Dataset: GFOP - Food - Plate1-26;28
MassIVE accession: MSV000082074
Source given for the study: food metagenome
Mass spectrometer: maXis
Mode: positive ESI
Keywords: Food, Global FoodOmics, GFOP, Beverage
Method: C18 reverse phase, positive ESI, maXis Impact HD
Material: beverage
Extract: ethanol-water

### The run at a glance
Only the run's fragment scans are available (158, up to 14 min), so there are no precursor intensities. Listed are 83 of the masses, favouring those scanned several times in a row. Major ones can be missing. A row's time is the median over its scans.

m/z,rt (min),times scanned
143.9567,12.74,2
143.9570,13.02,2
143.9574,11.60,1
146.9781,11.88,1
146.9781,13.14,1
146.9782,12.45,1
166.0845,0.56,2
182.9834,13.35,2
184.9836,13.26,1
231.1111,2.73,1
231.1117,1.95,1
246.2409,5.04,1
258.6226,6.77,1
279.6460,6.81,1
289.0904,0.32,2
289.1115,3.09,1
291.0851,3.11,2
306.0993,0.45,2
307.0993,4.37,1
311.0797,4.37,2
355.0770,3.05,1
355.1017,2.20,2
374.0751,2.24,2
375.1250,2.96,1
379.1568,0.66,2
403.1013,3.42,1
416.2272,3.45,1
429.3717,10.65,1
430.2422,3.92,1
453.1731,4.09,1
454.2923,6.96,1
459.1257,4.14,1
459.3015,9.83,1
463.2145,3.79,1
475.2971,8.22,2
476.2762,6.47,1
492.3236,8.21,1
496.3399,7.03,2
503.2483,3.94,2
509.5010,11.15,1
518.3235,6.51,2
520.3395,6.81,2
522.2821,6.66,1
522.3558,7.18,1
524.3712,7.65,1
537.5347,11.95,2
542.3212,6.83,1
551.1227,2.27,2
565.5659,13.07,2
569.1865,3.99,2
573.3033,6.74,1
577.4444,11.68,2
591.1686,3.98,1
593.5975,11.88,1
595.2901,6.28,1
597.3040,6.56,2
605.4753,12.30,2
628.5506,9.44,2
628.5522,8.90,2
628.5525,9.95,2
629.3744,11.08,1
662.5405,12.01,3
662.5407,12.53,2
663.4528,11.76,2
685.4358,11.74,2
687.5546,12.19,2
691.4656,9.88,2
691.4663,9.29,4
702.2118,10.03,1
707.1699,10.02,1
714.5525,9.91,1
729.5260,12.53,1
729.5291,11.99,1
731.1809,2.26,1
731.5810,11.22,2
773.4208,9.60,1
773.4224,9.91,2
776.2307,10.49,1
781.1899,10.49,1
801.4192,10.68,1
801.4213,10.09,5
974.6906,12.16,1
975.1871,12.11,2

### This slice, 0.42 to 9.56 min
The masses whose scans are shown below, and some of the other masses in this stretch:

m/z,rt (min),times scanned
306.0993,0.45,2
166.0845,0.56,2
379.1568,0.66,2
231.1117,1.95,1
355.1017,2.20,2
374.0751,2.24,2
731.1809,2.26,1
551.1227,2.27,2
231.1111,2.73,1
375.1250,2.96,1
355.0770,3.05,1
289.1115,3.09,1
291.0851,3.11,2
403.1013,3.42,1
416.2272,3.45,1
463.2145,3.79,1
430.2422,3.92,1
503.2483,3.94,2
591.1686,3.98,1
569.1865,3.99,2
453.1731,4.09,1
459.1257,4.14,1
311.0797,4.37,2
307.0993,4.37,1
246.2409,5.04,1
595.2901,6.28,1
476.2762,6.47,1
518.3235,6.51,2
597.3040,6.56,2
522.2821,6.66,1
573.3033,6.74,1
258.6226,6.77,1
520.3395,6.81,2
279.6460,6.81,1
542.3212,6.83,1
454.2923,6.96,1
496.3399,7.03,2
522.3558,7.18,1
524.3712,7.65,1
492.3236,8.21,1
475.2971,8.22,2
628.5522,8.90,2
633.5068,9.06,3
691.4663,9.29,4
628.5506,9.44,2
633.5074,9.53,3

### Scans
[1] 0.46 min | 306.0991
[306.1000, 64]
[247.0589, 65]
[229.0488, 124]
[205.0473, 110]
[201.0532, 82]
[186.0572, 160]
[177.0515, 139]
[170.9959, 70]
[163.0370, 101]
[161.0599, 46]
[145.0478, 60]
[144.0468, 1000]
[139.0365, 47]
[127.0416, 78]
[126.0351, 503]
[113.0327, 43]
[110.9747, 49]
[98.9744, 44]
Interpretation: C12H20NO6S+; most likely C12H19NO6S as [M+H]+. No structure assigned.
Chance of each structure for C12H19NO6S [M+H]+:
  Cc1ncsc1CCOC1OC(CO)C(O)C(O)C1O (in silico), p=0.20
  something else, p=0.80
Peaks:
  306.1000 precursor
  205.0473 C11H9O4+
  201.0532 C12H9O3+
  186.0572 C8H12NO2S+
  163.0370 C9H7O3+
  144.0468 C6H10NOS+
  139.0365 C7H7O3+
  126.0351 C6H8NS+
  98.9744 H3O4S+

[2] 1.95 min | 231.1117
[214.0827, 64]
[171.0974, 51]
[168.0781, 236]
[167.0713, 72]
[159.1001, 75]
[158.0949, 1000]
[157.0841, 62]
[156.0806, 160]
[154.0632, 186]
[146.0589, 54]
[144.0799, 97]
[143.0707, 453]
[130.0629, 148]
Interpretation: Neutral formula C13H14N2O2 ([M+H]+); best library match Tetrahydroharman-3-carboxylic acid, SMILES CC1NC(C(=O)O)Cc2c1[nH]c1ccccc21. Isomers are not excluded.
Peaks:
  214.0827 C13H12NO2+ loss of NH3
  168.0781 C12H10N+ loss of CH5NO2
  158.0949 C11H12N+ loss of C2H3NO2
  154.0632 C11H8N+ loss of C2H7NO2
  146.0589 C9H8NO+ loss of C4H7NO
  144.0799 C10H10N+ loss of C3H5NO2
  143.0707 C10H9N+•
  130.0629 C9H8N+ indolylmethyl (quinolinium)

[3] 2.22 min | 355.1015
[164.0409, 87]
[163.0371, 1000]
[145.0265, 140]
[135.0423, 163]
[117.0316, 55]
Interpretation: [M+H]+ of Chlorogenic Acid (C16H18O9); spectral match. O=C(C=Cc1ccc(O)c(O)c1)OC1CC(O)(C(=O)O)CC(O)C1O Alternative with the same formula: Cryptochlorogenic acid (O=C(C=Cc1ccc(O)c(O)c1)OC1C(O)CC(O)(C(=O)O)CC1O).
Peaks:
  163.0371 C9H7O3+
  145.0265 C9H5O2+
  135.0423 C8H7O2+
  117.0316 C8H5O+

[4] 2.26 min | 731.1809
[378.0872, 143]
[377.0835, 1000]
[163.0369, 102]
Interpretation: Elutes with scan 3, and together they fit one molecule, C16H18O9, as [M+H]+ there and [2M+Na]+ here. That would make the ion C32H36NaO18+.
Peaks:
  377.0835 C18H17O9+
  163.0369 C9H7O3+

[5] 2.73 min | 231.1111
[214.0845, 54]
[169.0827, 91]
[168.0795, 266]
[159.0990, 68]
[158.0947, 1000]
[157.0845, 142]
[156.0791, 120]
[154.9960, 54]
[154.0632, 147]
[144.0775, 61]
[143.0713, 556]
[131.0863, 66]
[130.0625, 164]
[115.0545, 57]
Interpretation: [M+H]+ of Tetrahydroharman-3-carboxylic acid (C13H14N2O2); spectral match. c12ccccc1c1c([nH]2)C(C)NC(C(=O)O)C1.
Peaks:
  214.0845 C13H12NO2+ loss of NH3
  168.0795 C12H10N+ loss of CH5NO2
  158.0947 C11H12N+ loss of C2H3NO2
  156.0791 C11H10N+ loss of C2H5NO2
  154.0632 C11H8N+ loss of C2H7NO2
  143.0713 C10H9N+•

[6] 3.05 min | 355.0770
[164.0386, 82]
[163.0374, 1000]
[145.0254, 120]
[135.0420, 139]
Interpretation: C17H16NaO7+; most likely C17H16O7 as [M+Na]+. No structure assigned.
Chance of each structure for C17H16O7 [M+Na]+:
  O=C(C=Cc1ccc(O)c(O)c1)OCC(O)c1ccc(O)c(O)c1 (in silico), p=0.14
  something else, p=0.86
Peaks:
  163.0374 C9H7O3+
  145.0254 C7H6NaO2+
  135.0420 C8H7O2+

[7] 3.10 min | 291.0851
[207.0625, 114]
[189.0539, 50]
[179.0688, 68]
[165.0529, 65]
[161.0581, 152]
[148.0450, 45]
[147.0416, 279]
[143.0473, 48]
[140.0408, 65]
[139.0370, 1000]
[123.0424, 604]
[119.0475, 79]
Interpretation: [M+H]+ of epicatechin (C15H14O6); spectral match. C1(O)Cc2c(O)cc(O)cc2OC1c1ccc(O)c(O)c1 Alternative with the same formula: 3`,4,4`,5,7-Pentahydroxyflavan (Oc1cc(O)c2c(c1)OC(c1ccc(O)c(O)c1)CC2O).
Peaks:
  207.0625 C11H11O4+ loss of C4H4O2
  189.0539 C11H9O3+
  179.0688 C10H11O3+
  165.0529 C9H9O3+
  161.0581 C10H9O2+
  147.0416 C9H7O2+
  143.0473 C10H7O+
  139.0370 C7H7O3+
  123.0424 C7H7O2+
  119.0475 C8H7O+

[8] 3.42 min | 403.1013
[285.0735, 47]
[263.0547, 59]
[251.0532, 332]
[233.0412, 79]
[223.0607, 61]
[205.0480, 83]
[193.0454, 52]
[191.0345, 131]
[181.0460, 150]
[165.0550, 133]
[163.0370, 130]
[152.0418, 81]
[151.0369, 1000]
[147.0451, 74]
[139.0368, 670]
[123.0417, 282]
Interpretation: C20H19O9+; most likely C20H18O9 as [M+H]+. No structure assigned.
Chance of each structure for C20H18O9 [M+H]+:
  O=C1COC(Cc2c(O)cc(O)c3c2OC(c2ccc(O)c(O)c2)C(O)C3)=C1O, p=0.15
  O=C1COC(Cc2c(O)cc3c(c2O)CC(O)C(c2ccc(O)c(O)c2)O3)=C1O, p=0.10
  something else, p=0.75
Peaks:
  285.0735 C16H13O5+
  251.0532 C12H11O6+
  233.0412 C12H9O5+
  205.0480 C11H9O4+
  163.0370 C9H7O3+
  151.0369 C8H7O3+
  139.0368 C7H7O3+

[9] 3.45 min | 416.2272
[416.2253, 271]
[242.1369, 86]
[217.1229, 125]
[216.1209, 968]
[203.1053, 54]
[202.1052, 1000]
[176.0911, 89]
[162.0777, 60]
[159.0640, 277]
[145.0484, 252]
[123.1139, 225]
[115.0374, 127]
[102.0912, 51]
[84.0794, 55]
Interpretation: C20H34NO8+; most likely C20H33NO8 as [M+H]+. No structure assigned.
Chance of each structure for C20H33NO8 [M+H]+:
  COC(=O)CCC(=O)OCCN1C(C)(C)CC(OC(=O)CCC(=O)O)CC1(C)C (in silico), p=0.17
  something else, p=0.83
Peaks:
  416.2253 precursor
  242.1369 C12H20NO4+
  216.1209 C10H18NO4+
  203.1053 C13H15O2+
  202.1052 C9H16NO4+
  176.0911 C7H14NO4+
  159.0640 C7H11O4+
  145.0484 C6H9O4+
  115.0374 C5H7O3+
  102.0912 C5H12NO+
  84.0794 C5H10N+

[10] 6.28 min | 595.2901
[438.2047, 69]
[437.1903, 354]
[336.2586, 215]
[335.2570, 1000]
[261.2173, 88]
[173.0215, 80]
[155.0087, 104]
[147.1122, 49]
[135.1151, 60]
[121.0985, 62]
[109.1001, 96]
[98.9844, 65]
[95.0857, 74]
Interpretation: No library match. Tentative formulas, best first: C29H48NaO9S+, score 0.15. Low-mass fragments fit 135.1151 C10H15+, 109.1001 C8H13+.

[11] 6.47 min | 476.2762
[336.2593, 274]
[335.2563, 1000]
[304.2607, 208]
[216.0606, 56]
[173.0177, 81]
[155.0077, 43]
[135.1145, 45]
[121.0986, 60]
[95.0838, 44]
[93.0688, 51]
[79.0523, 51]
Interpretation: Level 3: LPE 18:3 | C23H42NO7P | [M+H]+. Double-bond position and branching are not determined.
Peaks:
  335.2563 C21H35O3+
  304.2607 C20H34NO+
  216.0606 C5H15NO6P+
  135.1145 C10H15+
  95.0838 C7H11+
  93.0688 C7H9+

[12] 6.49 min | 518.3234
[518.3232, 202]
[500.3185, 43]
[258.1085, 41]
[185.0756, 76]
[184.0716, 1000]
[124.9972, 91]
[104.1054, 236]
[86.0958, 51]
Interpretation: Fragments are those of a lysophosphatidylcholine. Mass fits LPC 18:3, C26H48NO7P, as [M+H]+. The chain is known only by its carbons and double bonds.
Peaks:
  518.3232 precursor
  184.0716 C5H15NO4P+
  104.1054 C5H14NO+
  86.0958 C5H12N+

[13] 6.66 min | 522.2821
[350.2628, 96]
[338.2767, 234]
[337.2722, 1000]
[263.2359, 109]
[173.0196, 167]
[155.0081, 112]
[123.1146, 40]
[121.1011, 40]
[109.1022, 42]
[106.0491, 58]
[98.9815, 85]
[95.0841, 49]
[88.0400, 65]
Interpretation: Ion formula C24H45NO9P+; adduct and structure open.
Peaks:
  337.2722 C21H37O3+
  263.2359 C18H31O+
  173.0196 C3H10O6P+
  155.0081 C3H8O5P+
  123.1146 C9H15+
  106.0491 C3H8NO3+
  95.0841 C7H11+

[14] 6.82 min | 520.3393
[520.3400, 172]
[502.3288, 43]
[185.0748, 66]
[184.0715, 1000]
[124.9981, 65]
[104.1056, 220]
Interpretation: [M+H]+ of LPC 18:2, C26H50NO7P (rule-based lipid annotation). The chain is known only by its carbons and double bonds.
Peaks:
  520.3400 precursor
  184.0715 C5H15NO4P+
  124.9981 C2H6O4P+
  104.1056 C5H14NO+

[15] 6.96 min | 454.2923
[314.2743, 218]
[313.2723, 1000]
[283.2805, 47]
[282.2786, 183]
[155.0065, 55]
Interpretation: Lipid: LPE 16:0 (C21H44NO7P, [M+H]+).
Peaks:
  313.2723 C19H37O3+

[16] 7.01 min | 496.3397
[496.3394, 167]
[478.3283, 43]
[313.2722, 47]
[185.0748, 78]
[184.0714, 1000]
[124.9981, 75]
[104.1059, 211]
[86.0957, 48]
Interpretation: LPC 16:0, C24H50NO7P, [M+H]+; lysophosphatidylcholine by its class-specific fragments. Branching and the place of the chain on the backbone are not determined.
Peaks:
  496.3394 precursor
  313.2722 C19H37O3+
  184.0714 C5H15NO4P+
  124.9981 C2H6O4P+
  104.1059 C5H14NO+
  86.0957 C5H12N+

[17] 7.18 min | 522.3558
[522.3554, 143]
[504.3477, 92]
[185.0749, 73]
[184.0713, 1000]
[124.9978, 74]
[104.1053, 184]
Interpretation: lysophosphatidylcholine; LPC 18:1; C26H52NO7P; [M+H]+.
Peaks:
  522.3554 precursor
  184.0713 C5H15NO4P+
  124.9978 C2H6O4P+
  104.1053 C5H14NO+

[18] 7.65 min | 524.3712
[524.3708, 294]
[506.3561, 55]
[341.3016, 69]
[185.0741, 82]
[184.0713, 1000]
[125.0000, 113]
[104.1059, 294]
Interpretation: lysophosphatidylcholine; LPC 18:0; C26H54NO7P; [M+H]+.
Peaks:
  524.3708 precursor
  506.3561 C26H53NO6P+ loss of H2O
  341.3016 C21H41O3+
  184.0713 C5H15NO4P+
  104.1059 C5H14NO+

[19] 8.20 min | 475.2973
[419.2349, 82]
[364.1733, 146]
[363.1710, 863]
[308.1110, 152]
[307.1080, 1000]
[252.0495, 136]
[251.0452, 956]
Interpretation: C28H44O4P+; most likely C28H43O4P as [M+H]+. No structure assigned.
Peaks:
  307.1080 C16H20O4P+

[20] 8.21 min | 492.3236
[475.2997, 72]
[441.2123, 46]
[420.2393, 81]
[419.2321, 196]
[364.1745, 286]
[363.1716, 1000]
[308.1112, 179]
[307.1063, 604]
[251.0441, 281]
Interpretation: Appears at about the same time as scan 19, and together they fit one molecule, C28H43O4P, as [M+H]+ there and [M+NH4]+ here. That would make the ion C28H47NO4P+.

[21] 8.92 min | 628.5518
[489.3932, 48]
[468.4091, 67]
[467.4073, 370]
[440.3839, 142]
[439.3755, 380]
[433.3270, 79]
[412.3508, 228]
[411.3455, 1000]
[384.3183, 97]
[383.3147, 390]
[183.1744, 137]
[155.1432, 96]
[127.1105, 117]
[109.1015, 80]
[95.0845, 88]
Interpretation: [M+NH4]+ of TG 34:0, C37H70O6 (rule-based lipid annotation).
Peaks:
  467.4073 C29H55O4+
  439.3755 C27H51O4+
  127.1105 C8H15O+
  95.0845 C7H11+

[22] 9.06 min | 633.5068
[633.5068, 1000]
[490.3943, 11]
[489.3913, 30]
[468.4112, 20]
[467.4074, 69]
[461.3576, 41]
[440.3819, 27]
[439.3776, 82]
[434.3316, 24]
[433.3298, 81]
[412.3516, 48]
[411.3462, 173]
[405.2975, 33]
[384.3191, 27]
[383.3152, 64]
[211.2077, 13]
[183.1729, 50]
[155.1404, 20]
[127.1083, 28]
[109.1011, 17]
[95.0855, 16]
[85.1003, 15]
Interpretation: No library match. No formula scored well. Low-mass fragments fit 109.1011 C8H13+, 95.0855 C7H11+, 85.1003 C6H13+.

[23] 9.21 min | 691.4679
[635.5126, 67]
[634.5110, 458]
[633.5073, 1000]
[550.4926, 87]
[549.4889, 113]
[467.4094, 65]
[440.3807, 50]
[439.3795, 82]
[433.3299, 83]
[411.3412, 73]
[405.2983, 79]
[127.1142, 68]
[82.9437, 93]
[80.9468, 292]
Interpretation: Ion formula probably C38H69NaO7P+. This ion alone may not settle the call. Much of the strong signal is not assigned to this ion.

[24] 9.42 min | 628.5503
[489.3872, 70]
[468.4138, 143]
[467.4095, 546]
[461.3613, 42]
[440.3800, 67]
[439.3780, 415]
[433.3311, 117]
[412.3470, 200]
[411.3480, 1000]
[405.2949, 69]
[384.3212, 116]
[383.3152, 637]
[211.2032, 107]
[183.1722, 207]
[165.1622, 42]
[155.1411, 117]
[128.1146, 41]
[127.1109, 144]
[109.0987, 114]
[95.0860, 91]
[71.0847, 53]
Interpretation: Ion formula probably C37H74NO6+. This ion alone may not settle the call.

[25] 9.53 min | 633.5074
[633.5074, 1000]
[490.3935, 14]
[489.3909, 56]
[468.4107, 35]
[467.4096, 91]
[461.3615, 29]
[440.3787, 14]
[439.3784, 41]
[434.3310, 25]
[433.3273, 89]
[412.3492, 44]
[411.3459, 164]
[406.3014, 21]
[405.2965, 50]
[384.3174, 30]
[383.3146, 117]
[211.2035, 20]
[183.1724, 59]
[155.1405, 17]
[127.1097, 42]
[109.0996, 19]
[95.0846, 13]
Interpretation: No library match. No formula scored well. Low-mass fragments fit 109.0996 C8H13+, 95.0846 C7H11+.

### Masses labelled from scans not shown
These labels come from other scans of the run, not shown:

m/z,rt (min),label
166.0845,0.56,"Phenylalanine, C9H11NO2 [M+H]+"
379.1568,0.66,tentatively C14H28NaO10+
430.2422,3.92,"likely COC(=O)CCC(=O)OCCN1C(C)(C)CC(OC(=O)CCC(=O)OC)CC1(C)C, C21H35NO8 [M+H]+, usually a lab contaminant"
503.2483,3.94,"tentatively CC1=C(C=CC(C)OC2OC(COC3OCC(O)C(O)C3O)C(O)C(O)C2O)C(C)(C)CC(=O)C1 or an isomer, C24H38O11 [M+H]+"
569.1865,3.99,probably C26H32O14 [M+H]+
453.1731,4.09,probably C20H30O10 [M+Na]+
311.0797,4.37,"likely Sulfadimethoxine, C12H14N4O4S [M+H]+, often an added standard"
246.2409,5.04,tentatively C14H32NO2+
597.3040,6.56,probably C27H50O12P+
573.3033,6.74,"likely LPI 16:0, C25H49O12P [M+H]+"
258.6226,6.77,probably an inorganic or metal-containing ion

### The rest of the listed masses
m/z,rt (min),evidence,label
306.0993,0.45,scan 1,probably C12H19NO6S [M+H]+
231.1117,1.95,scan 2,"putatively Tetrahydroharman-3-carboxylic acid, C13H14N2O2 [M+H]+"
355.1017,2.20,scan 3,"putatively Chlorogenic Acid or an isomer, C16H18O9 [M+H]+"
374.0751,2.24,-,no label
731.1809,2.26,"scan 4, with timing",probably [2M+Na]+ of the molecule that gives 355.1017 (putatively Chlorogenic Acid or an isomer)
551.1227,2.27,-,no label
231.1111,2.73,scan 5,"putatively Tetrahydroharman-3-carboxylic acid, C13H14N2O2 [M+H]+"
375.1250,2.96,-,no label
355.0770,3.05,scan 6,probably C17H16O7 [M+Na]+
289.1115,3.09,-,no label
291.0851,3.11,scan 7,"putatively epicatechin or an isomer, C15H14O6 [M+H]+"
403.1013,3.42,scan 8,probably C20H18O9 [M+H]+
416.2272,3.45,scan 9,probably C20H33NO8 [M+H]+
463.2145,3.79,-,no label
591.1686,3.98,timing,probably [M+Na]+ of the molecule that gives 569.1865 (C26H32O14)
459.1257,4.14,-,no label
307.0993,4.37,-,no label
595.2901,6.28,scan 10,no label
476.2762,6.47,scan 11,"LPE 18:3, C23H42NO7P [M+H]+"
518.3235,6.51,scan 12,"LPC 18:3, C26H48NO7P [M+H]+"
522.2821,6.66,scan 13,C24H45NO9P+
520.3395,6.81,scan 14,"LPC 18:2, C26H50NO7P [M+H]+"
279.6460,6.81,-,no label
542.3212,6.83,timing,probably [M+Na]+ of the molecule that gives 520.3395 (LPC 18:2)
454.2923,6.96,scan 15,"LPE 16:0, C21H44NO7P [M+H]+"
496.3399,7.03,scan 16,"LPC 16:0, C24H50NO7P [M+H]+"
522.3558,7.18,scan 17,"LPC 18:1, C26H52NO7P [M+H]+"
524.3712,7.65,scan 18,"LPC 18:0, C26H54NO7P [M+H]+"
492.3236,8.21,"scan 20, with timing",probably [M+NH4]+ of the molecule that gives 475.2971 (C28H43O4P)
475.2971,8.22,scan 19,probably C28H43O4P [M+H]+
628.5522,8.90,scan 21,"TG 34:0, C37H70O6 [M+NH4]+"
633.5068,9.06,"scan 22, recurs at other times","no label (perhaps background, or a peak's tail)"
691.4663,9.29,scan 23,tentatively C38H69NaO7P+ (the spectrum may be mixed)
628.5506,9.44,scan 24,tentatively C37H74NO6+
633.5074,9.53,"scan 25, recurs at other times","no label (perhaps background, or a peak's tail)"

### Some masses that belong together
- At 2.20 min, 2 masses probably come from one molecule, putatively Chlorogenic Acid or an isomer (C16H18O9): 355.1017 [M+H]+ and 731.1809 [2M+Na]+.
- At 3.99 min, 2 masses probably come from one molecule, C26H32O14: 569.1865 [M+H]+ and 591.1686 [M+Na]+.
- At 6.81 min, 2 masses probably come from one molecule, LPC 18:2 (C26H50NO7P): 520.3395 [M+H]+ and 542.3212 [M+Na]+.
- At 8.22 min, 2 masses probably come from one molecule, C28H43O4P: 475.2971 [M+H]+ and 492.3236 [M+NH4]+.